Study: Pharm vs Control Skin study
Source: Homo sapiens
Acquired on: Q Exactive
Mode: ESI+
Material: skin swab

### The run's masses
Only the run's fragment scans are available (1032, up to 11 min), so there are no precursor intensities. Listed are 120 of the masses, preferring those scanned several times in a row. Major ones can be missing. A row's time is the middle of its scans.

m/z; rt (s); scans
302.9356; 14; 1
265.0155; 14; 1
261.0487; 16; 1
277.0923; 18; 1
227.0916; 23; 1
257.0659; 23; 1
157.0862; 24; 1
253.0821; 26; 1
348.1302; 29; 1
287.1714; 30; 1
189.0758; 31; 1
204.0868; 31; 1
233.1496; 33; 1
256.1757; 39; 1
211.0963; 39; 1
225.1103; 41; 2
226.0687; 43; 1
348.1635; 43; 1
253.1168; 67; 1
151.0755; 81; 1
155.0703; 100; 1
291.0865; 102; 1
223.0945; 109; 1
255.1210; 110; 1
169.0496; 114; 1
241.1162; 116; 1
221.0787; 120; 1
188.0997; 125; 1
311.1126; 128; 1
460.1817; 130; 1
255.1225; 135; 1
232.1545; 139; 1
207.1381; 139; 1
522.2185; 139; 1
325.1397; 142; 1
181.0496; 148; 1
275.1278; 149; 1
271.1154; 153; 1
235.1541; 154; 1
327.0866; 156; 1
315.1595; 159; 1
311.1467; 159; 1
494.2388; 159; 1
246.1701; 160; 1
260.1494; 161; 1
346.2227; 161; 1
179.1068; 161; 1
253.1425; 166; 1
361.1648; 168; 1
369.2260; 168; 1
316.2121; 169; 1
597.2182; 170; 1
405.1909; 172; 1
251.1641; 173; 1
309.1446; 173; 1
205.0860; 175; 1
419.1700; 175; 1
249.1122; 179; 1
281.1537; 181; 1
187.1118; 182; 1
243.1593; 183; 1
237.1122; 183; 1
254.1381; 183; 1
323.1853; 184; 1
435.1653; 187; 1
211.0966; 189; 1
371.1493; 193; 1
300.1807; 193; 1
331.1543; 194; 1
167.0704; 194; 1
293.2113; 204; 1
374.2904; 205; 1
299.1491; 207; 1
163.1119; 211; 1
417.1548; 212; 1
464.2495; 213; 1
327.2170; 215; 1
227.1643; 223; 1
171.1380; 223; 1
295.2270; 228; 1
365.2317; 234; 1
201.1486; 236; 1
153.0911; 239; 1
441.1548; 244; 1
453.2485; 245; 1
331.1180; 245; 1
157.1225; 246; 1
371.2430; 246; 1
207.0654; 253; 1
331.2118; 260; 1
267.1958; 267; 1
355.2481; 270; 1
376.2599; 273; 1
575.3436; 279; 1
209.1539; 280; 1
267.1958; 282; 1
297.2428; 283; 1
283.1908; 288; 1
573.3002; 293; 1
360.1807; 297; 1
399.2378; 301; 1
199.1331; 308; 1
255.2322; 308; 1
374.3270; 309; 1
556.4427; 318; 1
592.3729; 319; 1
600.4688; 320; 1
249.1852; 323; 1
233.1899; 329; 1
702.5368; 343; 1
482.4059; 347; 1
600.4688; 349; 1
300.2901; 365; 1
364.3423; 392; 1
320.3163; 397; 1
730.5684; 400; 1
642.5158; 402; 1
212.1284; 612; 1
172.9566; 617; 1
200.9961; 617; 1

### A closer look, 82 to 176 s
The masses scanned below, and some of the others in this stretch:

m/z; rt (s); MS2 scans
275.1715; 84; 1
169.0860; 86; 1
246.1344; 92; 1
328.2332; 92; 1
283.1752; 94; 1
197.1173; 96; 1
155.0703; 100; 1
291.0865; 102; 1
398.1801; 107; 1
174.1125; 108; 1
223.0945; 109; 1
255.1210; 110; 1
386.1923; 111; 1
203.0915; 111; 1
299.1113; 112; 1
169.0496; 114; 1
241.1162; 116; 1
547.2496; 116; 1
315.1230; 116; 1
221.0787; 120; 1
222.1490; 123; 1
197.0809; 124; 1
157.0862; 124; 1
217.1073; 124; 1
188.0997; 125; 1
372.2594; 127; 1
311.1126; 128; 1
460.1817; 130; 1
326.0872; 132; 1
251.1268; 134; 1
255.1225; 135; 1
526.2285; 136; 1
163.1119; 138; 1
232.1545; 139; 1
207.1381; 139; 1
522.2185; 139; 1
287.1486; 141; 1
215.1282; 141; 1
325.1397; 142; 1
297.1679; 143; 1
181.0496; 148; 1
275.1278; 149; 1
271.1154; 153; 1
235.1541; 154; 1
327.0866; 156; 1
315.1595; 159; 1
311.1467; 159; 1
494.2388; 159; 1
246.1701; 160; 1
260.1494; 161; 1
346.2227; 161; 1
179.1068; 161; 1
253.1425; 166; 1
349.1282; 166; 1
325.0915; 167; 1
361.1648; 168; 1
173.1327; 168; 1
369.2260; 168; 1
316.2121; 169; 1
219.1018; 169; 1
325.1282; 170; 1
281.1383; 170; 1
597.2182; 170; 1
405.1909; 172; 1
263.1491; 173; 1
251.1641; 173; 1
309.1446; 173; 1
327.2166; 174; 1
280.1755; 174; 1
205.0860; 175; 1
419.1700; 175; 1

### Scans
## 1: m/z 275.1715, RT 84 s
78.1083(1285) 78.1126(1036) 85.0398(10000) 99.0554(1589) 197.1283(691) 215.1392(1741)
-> Ranked ion formulas (unconfirmed): C11H23N4O4+ 0.65. If right, neutral C11H22N4O4, [M+H]+. Assuming C11H23N4O4+: assigned ions: 215.1392 C10H19N2O3+, 197.1283 C10H17N2O2+, 99.0554 C4H7N2O+, 85.0398 C3H5N2O+. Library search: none.

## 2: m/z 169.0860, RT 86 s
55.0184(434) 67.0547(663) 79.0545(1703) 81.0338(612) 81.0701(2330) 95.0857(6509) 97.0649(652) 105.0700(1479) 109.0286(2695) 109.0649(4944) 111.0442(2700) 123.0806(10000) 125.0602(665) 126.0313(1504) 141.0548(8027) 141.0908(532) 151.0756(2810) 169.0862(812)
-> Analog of Terrein (CCCC1CC(=O)C(=O)C1=O); mass difference +14.0157, +CH2. Ion C9H13O3+, neutral C9H12O3. The link is tentative.
Peak formulas, by exact mass:
- m/z 169.0862 C9H13O3+ (precursor)
- m/z 151.0756 C9H11O2+ loss of H2O
- m/z 141.0908 C8H13O2+ loss of CO
- m/z 125.0602 C7H9O2+ loss of C2H4O
- m/z 111.0442 C6H7O2+ loss of C3H6O
- m/z 109.0649 C7H9O+ loss of C2H4O2
- m/z 109.0286 C6H5O2+ loss of C3H8O
- m/z 105.0700 C8H9+ loss of CH2O2 + H2O
- m/z 97.0649 C6H9O+ loss of C3H4O2
- m/z 95.0857 C7H11+ loss of C2H2O3
- m/z 81.0701 C6H9+ loss of C3H4O3
- m/z 81.0338 C5H5O+ loss of C4H8O2
- m/z 79.0545 C6H7+ loss of C3H6O3
- m/z 67.0547 C5H7+
- m/z 55.0184 C3H3O+

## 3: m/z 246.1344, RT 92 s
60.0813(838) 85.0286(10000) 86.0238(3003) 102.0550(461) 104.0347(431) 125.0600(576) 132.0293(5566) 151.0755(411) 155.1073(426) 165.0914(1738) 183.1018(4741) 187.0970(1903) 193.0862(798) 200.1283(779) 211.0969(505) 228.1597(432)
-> [M+H]+ of CAR 4:1;O, C11H19NO5 (rule-based lipid annotation).
Peak formulas, by exact mass:
- m/z 211.0969 C11H15O4+ loss of H2O + NH3
- m/z 200.1283 C10H18NO3+ loss of CH2O2
- m/z 193.0862 C11H13O3+ loss of 2 H2O + NH3
- m/z 187.0970 C9H15O4+ loss of C2H5NO
- m/z 183.1018 C10H15O3+ loss of CH5NO2
- m/z 165.0914 C10H13O2+
- m/z 155.1073 C9H15O2+ loss of C2H5NO3
- m/z 151.0755 C9H11O2+
- m/z 132.0293 C4H6NO4+
- m/z 125.0600 C7H9O2+
- m/z 104.0347 C3H6NO3+
- m/z 102.0550 C4H8NO2+
- m/z 86.0238 C3H4NO2+
- m/z 85.0286 C4H5O2+
- m/z 60.0813 C3H10N+

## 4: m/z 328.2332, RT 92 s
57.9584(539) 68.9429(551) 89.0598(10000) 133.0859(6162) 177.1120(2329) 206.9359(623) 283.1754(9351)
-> Tentatively CCOCCOCCOCCOCCOCCOCCO (C14H30O7, [M+NH4]+). Estimated probability 0.63. Likely class: Organooxygen compounds.
Structure candidates for C14H30O7 [M+NH4]+, most likely first:
- CCOCCOCCOCCOCCOCCOCCO, p=63%
- something else, p=37%
Peak formulas, by exact mass:
- m/z 283.1754 C12H27O7+ loss of C2H7N
- m/z 177.1120 C8H17O4+
- m/z 133.0859 C6H13O3+
- m/z 89.0598 C4H9O2+

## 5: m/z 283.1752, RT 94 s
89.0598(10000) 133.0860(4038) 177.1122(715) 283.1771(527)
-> [M+H]+, C12H26O7, OCCOCCOCCOCCOCCOCCO, Hexaethylene glycol [level 2] A positional isomer or stereoisomer could give the same spectrum. Class: Organic oxygen compounds > Organooxygen compounds.
Peak formulas, by exact mass:
- m/z 283.1771 C12H27O7+ (precursor)
- m/z 177.1122 C8H17O4+ from *CCOCCOCCOCCO
- m/z 133.0860 C6H13O3+ from *CCOCCOCCO
- m/z 89.0598 C4H9O2+ from *CCOCCO

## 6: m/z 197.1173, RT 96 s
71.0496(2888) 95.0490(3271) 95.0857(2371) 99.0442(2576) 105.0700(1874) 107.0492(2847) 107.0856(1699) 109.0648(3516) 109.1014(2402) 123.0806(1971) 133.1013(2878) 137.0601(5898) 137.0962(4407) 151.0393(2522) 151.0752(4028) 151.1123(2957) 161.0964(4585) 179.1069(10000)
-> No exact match. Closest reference: 5-(6-Methyl-6-hydroxyheptyl)furan-2(5H)-one, CC(C)(O)CCCCCC1C=CC(=O)O1 ([M+H-H2O]+ 195.1380), shifted by +1.9793 (+O -CH2). That gives C11H17O3+. Treat the relationship as a lead only.
Peak formulas, by exact mass:
- m/z 179.1069 C11H15O2+ loss of H2O
- m/z 161.0964 C11H13O+ loss of 2 H2O
- m/z 151.1123 C10H15O+ loss of CH2O2
- m/z 151.0752 C9H11O2+ loss of C2H6O
- m/z 137.0962 C9H13O+ loss of C2H4O2
- m/z 137.0601 C8H9O2+ loss of C3H8O
- m/z 133.1013 C10H13+ loss of CH2O2 + H2O
- m/z 109.1014 C8H13+ loss of C3H4O3
- m/z 109.0648 C7H9O+ loss of C4H8O2
- m/z 107.0856 C8H11+ loss of C3H6O3
- m/z 107.0492 C7H7O+ loss of C4H10O2
- m/z 105.0700 C8H9+ loss of C3H8O3
- m/z 99.0442 C5H7O2+ loss of C6H10O
- m/z 95.0857 C7H11+
- m/z 95.0490 C6H7O+
- m/z 71.0496 C4H7O+

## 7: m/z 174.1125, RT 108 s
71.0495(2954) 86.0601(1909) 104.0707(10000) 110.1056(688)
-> Likely formula C8H15NO3 ([M+H]+, ion C8H16NO3+). Estimated probability 0.83.
Peak formulas, by exact mass:
- m/z 104.0707 C4H10NO2+ loss of C4H6O
- m/z 86.0601 C4H8NO+ loss of C4H8O2
- m/z 71.0495 C4H7O+

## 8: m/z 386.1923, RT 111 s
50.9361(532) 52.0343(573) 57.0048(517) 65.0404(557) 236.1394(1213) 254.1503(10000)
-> Best ion formula, uncertain: C17H28N3O7+. Estimated probability 0.51.
Structure candidates for C17H27N3O7 [M+H]+, most likely first:
- CCOC(=O)C(CC(C)C)Nc1ccn(C2OC(CO)C(O)C2O)c(=O)n1, p=27%
- something else, p=73%
Peak formulas, by exact mass:
- m/z 254.1503 C12H20N3O3+
- m/z 236.1394 C12H18N3O2+

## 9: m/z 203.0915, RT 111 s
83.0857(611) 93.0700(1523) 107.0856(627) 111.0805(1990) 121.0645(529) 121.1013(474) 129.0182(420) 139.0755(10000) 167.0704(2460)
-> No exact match. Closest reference: Azelaic acid, O=C(O)CCCCCCCC(=O)O ([M+H]+ 189.1121), shifted by +13.9793 (+O -H2). So [M+H]+ of C9H14O5. The link is tentative.
Peak formulas, by exact mass:
- m/z 167.0704 C9H11O3+ loss of 2 H2O
- m/z 139.0755 C8H11O2+ loss of CH2O2 + H2O
- m/z 121.0645 C8H9O+
- m/z 111.0805 C7H11O+ loss of C2H4O4
- m/z 107.0856 C8H11+ loss of CH4O5
- m/z 93.0700 C7H9+
- m/z 83.0857 C6H11+

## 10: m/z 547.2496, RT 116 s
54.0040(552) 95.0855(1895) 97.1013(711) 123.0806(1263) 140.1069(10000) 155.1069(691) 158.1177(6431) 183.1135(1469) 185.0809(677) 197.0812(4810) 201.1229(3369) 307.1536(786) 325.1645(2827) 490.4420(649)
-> By mass alone: 158.1177 C8H16NO2+, 155.1069 C9H15O2+, 140.1069 C8H14NO+, 97.1013 C7H13+, 95.0855 C7H11+. Ranked ion formulas (unconfirmed): C24H39N2O12+ 0.35. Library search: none.

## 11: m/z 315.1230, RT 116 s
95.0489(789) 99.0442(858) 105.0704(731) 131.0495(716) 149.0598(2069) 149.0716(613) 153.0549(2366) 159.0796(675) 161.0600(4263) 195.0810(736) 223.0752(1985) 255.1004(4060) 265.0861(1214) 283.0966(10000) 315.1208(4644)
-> Best ion formula, uncertain: C18H19O5+. This ion alone may not settle the call. Estimated probability 0.70.
Peak formulas, by exact mass:
- m/z 315.1208 C18H19O5+ (precursor)
- m/z 283.0966 C17H15O4+ loss of CH4O
- m/z 265.0861 C17H13O3+
- m/z 223.0752 C15H11O2+ loss of C3H8O3
- m/z 195.0810 C14H11O+
- m/z 161.0600 C10H9O2+
- m/z 153.0549 C8H9O3+
- m/z 149.0598 C9H9O2+
- m/z 131.0495 C9H7O+
- m/z 105.0704 C8H9+
- m/z 99.0442 C5H7O2+
- m/z 95.0489 C6H7O+

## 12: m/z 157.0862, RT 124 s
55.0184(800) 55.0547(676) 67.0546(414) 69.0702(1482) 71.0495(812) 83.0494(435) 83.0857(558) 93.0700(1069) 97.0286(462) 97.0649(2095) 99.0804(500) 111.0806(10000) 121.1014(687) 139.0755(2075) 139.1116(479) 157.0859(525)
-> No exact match. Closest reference: FA 9:2 ([M+H]+ 155.1067), shifted by +1.9793 (+O -CH2). So [M+H]+ of C8H12O3. The link is tentative.
Peak formulas, by exact mass:
- m/z 157.0859 C8H13O3+ (precursor)
- m/z 139.0755 C8H11O2+ loss of H2O
- m/z 111.0806 C7H11O+ loss of CH2O2
- m/z 99.0804 C6H11O+ loss of C2H2O2
- m/z 97.0649 C6H9O+ loss of C2H4O2
- m/z 97.0286 C5H5O2+ loss of C3H8O
- m/z 93.0700 C7H9+ loss of CH2O2 + H2O
- m/z 83.0857 C6H11+ loss of C2H2O3
- m/z 83.0494 C5H7O+ loss of C3H6O2
- m/z 71.0495 C4H7O+ loss of C4H6O2
- m/z 69.0702 C5H9+ loss of C3H4O3
- m/z 67.0546 C5H7+ loss of C3H6O3
- m/z 55.0547 C4H7+

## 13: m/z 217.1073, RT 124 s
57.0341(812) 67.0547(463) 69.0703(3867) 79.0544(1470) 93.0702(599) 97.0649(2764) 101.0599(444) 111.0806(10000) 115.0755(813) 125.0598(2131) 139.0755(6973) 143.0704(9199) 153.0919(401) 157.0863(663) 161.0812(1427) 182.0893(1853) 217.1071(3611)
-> Best ion formula, uncertain: C10H17O5+. Estimated probability 0.86.
Peak formulas, by exact mass:
- m/z 217.1071 C10H17O5+ (precursor)
- m/z 161.0812 C7H13O4+ loss of C3H4O
- m/z 157.0863 C8H13O3+ loss of C2H4O2
- m/z 153.0919 C9H13O2+ loss of CH2O2 + H2O
- m/z 143.0704 C7H11O3+ loss of C3H6O2
- m/z 139.0755 C8H11O2+ loss of C2H6O3
- m/z 125.0598 C7H9O2+ loss of C3H8O3
- m/z 115.0755 C6H11O2+
- m/z 111.0806 C7H11O+
- m/z 101.0599 C5H9O2+
- m/z 97.0649 C6H9O+
- m/z 93.0702 C7H9+
- m/z 79.0544 C6H7+
- m/z 69.0703 C5H9+
- m/z 67.0547 C5H7+
- m/z 57.0341 C3H5O+

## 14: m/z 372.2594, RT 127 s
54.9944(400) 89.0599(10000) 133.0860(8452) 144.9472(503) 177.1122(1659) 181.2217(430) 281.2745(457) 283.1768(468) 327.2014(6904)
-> Likely formula C16H34O8 ([M+NH4]+, ion C16H38NO8+). Estimated probability 0.93. Likely class: Organooxygen compounds.
Structure candidates for C16H34O8 [M+NH4]+, most likely first:
- CCOCCOCCOCCOCCOCCOCCOCCO, p=20%
- something else, p=80%
Peak formulas, by exact mass:
- m/z 327.2014 C14H31O8+ loss of C2H7N
- m/z 177.1122 C8H17O4+
- m/z 133.0860 C6H13O3+
- m/z 89.0599 C4H9O2+

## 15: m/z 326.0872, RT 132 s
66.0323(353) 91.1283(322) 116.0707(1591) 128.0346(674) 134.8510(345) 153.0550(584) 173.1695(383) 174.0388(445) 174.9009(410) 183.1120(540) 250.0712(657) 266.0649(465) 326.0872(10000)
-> Precursor loses C2H4O2 to 266.0649. Ranked ion formulas (unconfirmed): C14H16NO8+ 0.70. Assuming C14H16NO8+: peaks explained: 250.0712 C12H12NO5+, 153.0550 C8H9O3+, 128.0346 C5H6NO3+, 116.0707 C5H10NO2+. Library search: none.

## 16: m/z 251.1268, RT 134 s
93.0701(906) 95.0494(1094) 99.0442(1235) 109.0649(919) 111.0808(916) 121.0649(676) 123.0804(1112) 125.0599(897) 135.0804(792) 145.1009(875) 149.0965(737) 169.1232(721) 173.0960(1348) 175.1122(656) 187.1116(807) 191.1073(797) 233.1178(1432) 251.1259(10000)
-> Precursor loses CH2O2 + H2O to 187.1116. By mass alone: 149.0965 C10H13O+, 145.1009 C11H13+, 135.0804 C9H11O+, 125.0599 C7H9O2+, 121.0649 C8H9O+, 111.0808 C7H11O+, 109.0649 C7H9O+, 99.0442 C5H7O2+, 95.0494 C6H7O+, 93.0701 C7H9+. No formula scored well. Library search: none.

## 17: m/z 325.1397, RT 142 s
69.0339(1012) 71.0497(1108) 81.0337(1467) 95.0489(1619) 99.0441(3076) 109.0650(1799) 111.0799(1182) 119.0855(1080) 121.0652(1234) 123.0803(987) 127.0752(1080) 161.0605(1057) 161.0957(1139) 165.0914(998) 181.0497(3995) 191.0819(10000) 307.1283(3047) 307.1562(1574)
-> Likely Quinoxalinedione + 2Methyl +, Cc1cc2[nH]c(=O)c(=O)n(CC(O)C(O)C(O)CO)c2cc1C (C15H20N2O6, [M+H]+). Estimated probability 0.75.
Structure candidates for C15H20N2O6 [M+H]+, most likely first:
- Quinoxalinedione + 2Methyl +, Cc1cc2[nH]c(=O)c(=O)n(CC(O)C(O)C(O)CO)c2cc1C, p=75%
- Cc1cc2[nH]c(=O)c(=O)n(C(O)C(O)C(O)CCO)c2cc1C (in silico), p=3%
- something else, p=22%
Peak formulas, by exact mass:
- m/z 307.1283 C15H19N2O5+ loss of H2O
- m/z 191.0819 C10H11N2O2+ from *n1c(=O)c(=O)[nH]c2cc(C)c(C)cc21
- m/z 181.0497 C9H9O4+
- m/z 165.0914 C10H13O2+
- m/z 161.0957 C11H13O+
- m/z 161.0605 C10H9O2+
- m/z 127.0752 C7H11O2+
- m/z 121.0652 C8H9O+
- m/z 119.0855 C9H11+
- m/z 111.0799 C7H11O+
- m/z 109.0650 C7H9O+
- m/z 99.0441 C5H7O2+
- m/z 95.0489 C6H7O+
- m/z 81.0337 C5H5O+
- m/z 71.0497 C4H7O+
- m/z 69.0339 C4H5O+

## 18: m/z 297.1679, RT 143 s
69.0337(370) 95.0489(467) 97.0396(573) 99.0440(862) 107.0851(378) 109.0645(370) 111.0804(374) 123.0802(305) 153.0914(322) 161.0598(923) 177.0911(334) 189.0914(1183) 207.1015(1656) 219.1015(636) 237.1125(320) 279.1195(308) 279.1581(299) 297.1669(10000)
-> Precursor loses H2O to 279.1581. By mass alone: 111.0804 C7H11O+, 109.0645 C7H9O+, 99.0440 C5H7O2+, 97.0396 C4H5N2O+, 95.0489 C6H7O+, 69.0337 C4H5O+. No formula scored well. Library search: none.

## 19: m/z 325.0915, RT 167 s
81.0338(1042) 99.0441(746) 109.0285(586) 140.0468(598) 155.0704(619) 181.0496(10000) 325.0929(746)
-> The ion is C15H17O8+. Estimated probability 0.97.
Structure candidates for C15H20O10 [M+H-2H2O]+, most likely first:
- COc1cc(C(=O)OCC2OC(O)C(O)C(O)C2O)cc(OC)c1O, p=16%
- something else, p=84%
Peak formulas, by exact mass:
- m/z 325.0929 C15H17O8+ (precursor)
- m/z 181.0496 C9H9O4+
- m/z 155.0704 C8H11O3+
- m/z 109.0285 C6H5O2+
- m/z 99.0441 C5H7O2+
- m/z 81.0338 C5H5O+

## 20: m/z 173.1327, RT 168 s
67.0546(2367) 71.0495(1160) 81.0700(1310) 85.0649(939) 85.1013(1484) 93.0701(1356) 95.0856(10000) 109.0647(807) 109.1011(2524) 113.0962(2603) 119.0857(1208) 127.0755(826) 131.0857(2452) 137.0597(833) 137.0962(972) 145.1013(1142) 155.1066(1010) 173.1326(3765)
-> The ion is C13H17+. Estimated probability 0.99.
Peak formulas, by exact mass:
- m/z 173.1326 C13H17+ (precursor)
- m/z 145.1013 C11H13+ loss of C2H4
- m/z 131.0857 C10H11+ loss of C3H6
- m/z 119.0857 C9H11+ loss of C4H6
- m/z 109.1011 C8H13+ loss of C5H4
- m/z 95.0856 C7H11+ loss of C6H6
- m/z 93.0701 C7H9+ loss of C6H8
- m/z 85.1013 C6H13+ loss of C7H4
- m/z 81.0700 C6H9+ loss of C7H8
- m/z 67.0546 C5H7+

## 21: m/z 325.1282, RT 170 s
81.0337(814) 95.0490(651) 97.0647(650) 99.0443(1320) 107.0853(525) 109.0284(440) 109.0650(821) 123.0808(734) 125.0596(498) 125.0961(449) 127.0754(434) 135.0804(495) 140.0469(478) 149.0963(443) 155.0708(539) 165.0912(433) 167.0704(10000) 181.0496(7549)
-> Best ion formula, uncertain: C16H21O7+. Estimated probability 0.77.
Peak formulas, by exact mass:
- m/z 181.0496 C9H9O4+
- m/z 167.0704 C9H11O3+
- m/z 165.0912 C10H13O2+
- m/z 155.0708 C8H11O3+
- m/z 149.0963 C10H13O+
- m/z 135.0804 C9H11O+
- m/z 127.0754 C7H11O2+
- m/z 125.0961 C8H13O+
- m/z 125.0596 C7H9O2+
- m/z 109.0650 C7H9O+
- m/z 109.0284 C6H5O2+
- m/z 107.0853 C8H11+
- m/z 99.0443 C5H7O2+
- m/z 97.0647 C6H9O+
- m/z 95.0490 C6H7O+
- m/z 81.0337 C5H5O+

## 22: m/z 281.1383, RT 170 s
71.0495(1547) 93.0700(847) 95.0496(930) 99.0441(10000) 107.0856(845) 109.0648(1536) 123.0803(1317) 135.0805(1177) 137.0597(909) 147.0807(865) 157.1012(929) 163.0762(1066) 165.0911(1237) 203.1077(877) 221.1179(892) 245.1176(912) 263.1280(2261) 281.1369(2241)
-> The ion is C15H21O5+. Estimated probability 1.00.
Peak formulas, by exact mass:
- m/z 281.1369 C15H21O5+ (precursor)
- m/z 263.1280 C15H19O4+ loss of H2O
- m/z 245.1176 C15H17O3+ loss of 2 H2O
- m/z 221.1179 C13H17O3+ loss of C2H4O2
- m/z 203.1077 C13H15O2+ loss of C2H6O3
- m/z 165.0911 C10H13O2+
- m/z 163.0762 C10H11O2+
- m/z 157.1012 C12H13+
- m/z 147.0807 C10H11O+
- m/z 137.0597 C8H9O2+
- m/z 135.0805 C9H11O+
- m/z 109.0648 C7H9O+
- m/z 107.0856 C8H11+
- m/z 99.0441 C5H7O2+
- m/z 95.0496 C6H7O+
- m/z 93.0700 C7H9+
- m/z 71.0495 C4H7O+

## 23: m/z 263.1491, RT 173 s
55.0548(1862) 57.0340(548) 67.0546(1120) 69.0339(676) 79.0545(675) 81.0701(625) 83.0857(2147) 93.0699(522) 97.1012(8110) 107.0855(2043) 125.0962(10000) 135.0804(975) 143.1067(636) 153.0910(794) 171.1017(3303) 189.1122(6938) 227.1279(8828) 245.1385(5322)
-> Tentative: MG 9:1;O2 (C12H22O6, [M+H]+). The places of the oxygens and of any double bond are not determined. Compound class: monoacylglycerol.
Peak formulas, by exact mass:
- m/z 245.1385 C12H21O5+ loss of H2O
- m/z 227.1279 C12H19O4+ loss of 2 H2O
- m/z 189.1122 C9H17O4+ loss of C3H6O2
- m/z 171.1017 C9H15O3+ loss of C3H8O3
- m/z 153.0910 C9H13O2+
- m/z 143.1067 C8H15O2+
- m/z 135.0804 C9H11O+
- m/z 125.0962 C8H13O+
- m/z 107.0855 C8H11+
- m/z 97.1012 C7H13+
- m/z 93.0699 C7H9+
- m/z 83.0857 C6H11+
- m/z 81.0701 C6H9+
- m/z 79.0545 C6H7+
- m/z 69.0339 C4H5O+
- m/z 67.0546 C5H7+
- m/z 57.0340 C3H5O+
- m/z 55.0548 C4H7+

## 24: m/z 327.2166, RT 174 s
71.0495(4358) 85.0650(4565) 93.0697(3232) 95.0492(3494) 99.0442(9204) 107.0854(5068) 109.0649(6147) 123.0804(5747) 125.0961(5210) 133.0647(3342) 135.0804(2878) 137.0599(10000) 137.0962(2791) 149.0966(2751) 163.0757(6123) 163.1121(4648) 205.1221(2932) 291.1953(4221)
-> Likely formula C18H30O5 ([M+H]+, ion C18H31O5+). Estimated probability 0.86.
Peak formulas, by exact mass:
- m/z 291.1953 C18H27O3+ loss of 2 H2O
- m/z 163.1121 C11H15O+
- m/z 163.0757 C10H11O2+
- m/z 149.0966 C10H13O+
- m/z 137.0962 C9H13O+
- m/z 137.0599 C8H9O2+
- m/z 135.0804 C9H11O+
- m/z 133.0647 C9H9O+
- m/z 125.0961 C8H13O+
- m/z 109.0649 C7H9O+
- m/z 107.0854 C8H11+
- m/z 99.0442 C5H7O2+
- m/z 95.0492 C6H7O+
- m/z 93.0697 C7H9+
- m/z 85.0650 C5H9O+
- m/z 71.0495 C4H7O+

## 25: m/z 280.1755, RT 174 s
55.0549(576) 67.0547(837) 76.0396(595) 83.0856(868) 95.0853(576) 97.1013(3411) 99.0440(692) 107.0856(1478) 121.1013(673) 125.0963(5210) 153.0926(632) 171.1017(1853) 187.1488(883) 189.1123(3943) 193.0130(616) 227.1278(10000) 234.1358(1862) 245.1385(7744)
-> Elutes with scan 23, and the two masses fit one molecule, C12H22O6, as [M+H]+ there and [M+NH4]+ here. The ion is then C12H26NO6+.
Peak formulas, by exact mass:
- m/z 245.1385 C12H21O5+ loss of H2O + NH3
- m/z 227.1278 C12H19O4+ loss of 2 H2O + NH3
- m/z 189.1123 C9H17O4+ loss of C3H9NO2
- m/z 171.1017 C9H15O3+
- m/z 125.0963 C8H13O+
- m/z 121.1013 C9H13+
- m/z 107.0856 C8H11+
- m/z 99.0440 C5H7O2+
- m/z 97.1013 C7H13+
- m/z 95.0853 C7H11+
- m/z 83.0856 C6H11+
- m/z 67.0547 C5H7+
- m/z 55.0549 C4H7+

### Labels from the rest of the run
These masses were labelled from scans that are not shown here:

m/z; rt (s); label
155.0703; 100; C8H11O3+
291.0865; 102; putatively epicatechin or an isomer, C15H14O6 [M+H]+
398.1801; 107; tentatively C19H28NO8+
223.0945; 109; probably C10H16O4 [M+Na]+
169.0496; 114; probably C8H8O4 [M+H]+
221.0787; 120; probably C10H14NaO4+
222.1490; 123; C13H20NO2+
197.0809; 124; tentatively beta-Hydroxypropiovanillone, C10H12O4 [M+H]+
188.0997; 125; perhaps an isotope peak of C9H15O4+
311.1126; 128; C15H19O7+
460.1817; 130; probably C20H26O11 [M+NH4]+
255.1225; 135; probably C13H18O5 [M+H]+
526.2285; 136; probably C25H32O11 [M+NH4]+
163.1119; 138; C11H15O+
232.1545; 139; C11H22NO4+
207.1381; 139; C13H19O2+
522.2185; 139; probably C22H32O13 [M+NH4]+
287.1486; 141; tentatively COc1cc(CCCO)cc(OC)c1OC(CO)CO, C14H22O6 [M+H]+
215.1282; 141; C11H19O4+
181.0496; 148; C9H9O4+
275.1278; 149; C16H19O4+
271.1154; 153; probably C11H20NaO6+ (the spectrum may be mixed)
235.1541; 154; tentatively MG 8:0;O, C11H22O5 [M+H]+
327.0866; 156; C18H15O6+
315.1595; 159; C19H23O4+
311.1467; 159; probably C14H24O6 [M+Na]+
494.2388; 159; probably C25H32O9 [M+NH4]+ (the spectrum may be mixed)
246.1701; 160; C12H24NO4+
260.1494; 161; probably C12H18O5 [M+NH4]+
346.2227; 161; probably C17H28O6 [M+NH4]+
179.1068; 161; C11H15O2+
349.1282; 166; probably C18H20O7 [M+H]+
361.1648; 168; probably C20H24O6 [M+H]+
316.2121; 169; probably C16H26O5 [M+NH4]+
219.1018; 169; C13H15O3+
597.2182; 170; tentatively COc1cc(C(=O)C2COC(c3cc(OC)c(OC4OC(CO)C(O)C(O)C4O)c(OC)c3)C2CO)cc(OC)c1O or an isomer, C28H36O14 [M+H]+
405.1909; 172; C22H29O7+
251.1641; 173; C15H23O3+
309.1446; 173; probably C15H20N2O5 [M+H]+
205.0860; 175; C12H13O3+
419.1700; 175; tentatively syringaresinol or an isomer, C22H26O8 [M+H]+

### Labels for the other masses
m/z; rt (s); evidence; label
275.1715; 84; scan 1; no label
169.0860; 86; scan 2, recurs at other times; C9H13O3+ (perhaps background, or a peak's tail)
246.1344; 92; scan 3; CAR 4:1;O, C11H19NO5 [M+H]+
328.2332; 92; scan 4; tentatively CCOCCOCCOCCOCCOCCOCCO, C14H30O7 [M+NH4]+, usually a lab contaminant
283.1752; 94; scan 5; putatively Hexaethylene glycol, C12H26O7 [M+H]+, usually a lab contaminant
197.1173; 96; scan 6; C11H17O3+
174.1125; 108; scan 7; probably C8H15NO3 [M+H]+
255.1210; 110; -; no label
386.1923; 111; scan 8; tentatively C17H28N3O7+
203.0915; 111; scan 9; probably C9H14O5 [M+H]+
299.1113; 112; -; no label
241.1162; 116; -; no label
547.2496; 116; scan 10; no label
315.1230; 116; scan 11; tentatively C18H19O5+
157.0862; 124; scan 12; probably C8H12O3 [M+H]+
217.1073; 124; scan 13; tentatively C10H17O5+
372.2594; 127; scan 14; probably C16H34O8 [M+NH4]+
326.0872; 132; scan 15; no label
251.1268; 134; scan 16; no label
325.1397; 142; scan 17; likely Quinoxalinedione + 2Methyl +, C15H20N2O6 [M+H]+
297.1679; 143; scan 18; no label
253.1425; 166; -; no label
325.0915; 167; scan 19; C15H17O8+
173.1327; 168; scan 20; C13H17+
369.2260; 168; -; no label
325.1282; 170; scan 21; tentatively C16H21O7+
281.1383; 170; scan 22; C15H21O5+
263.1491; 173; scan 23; tentatively MG 9:1;O2 or an isomer, C12H22O6 [M+H]+
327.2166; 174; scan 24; probably C18H30O5 [M+H]+
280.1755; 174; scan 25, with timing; probably [M+NH4]+ of the molecule that gives 263.1491 (tentatively MG 9:1;O2 or an isomer)

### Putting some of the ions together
- At 173 s, 2 masses probably come from one molecule, tentatively MG 9:1;O2 or an isomer (C12H22O6): 263.1491 [M+H]+ and 280.1755 [M+NH4]+.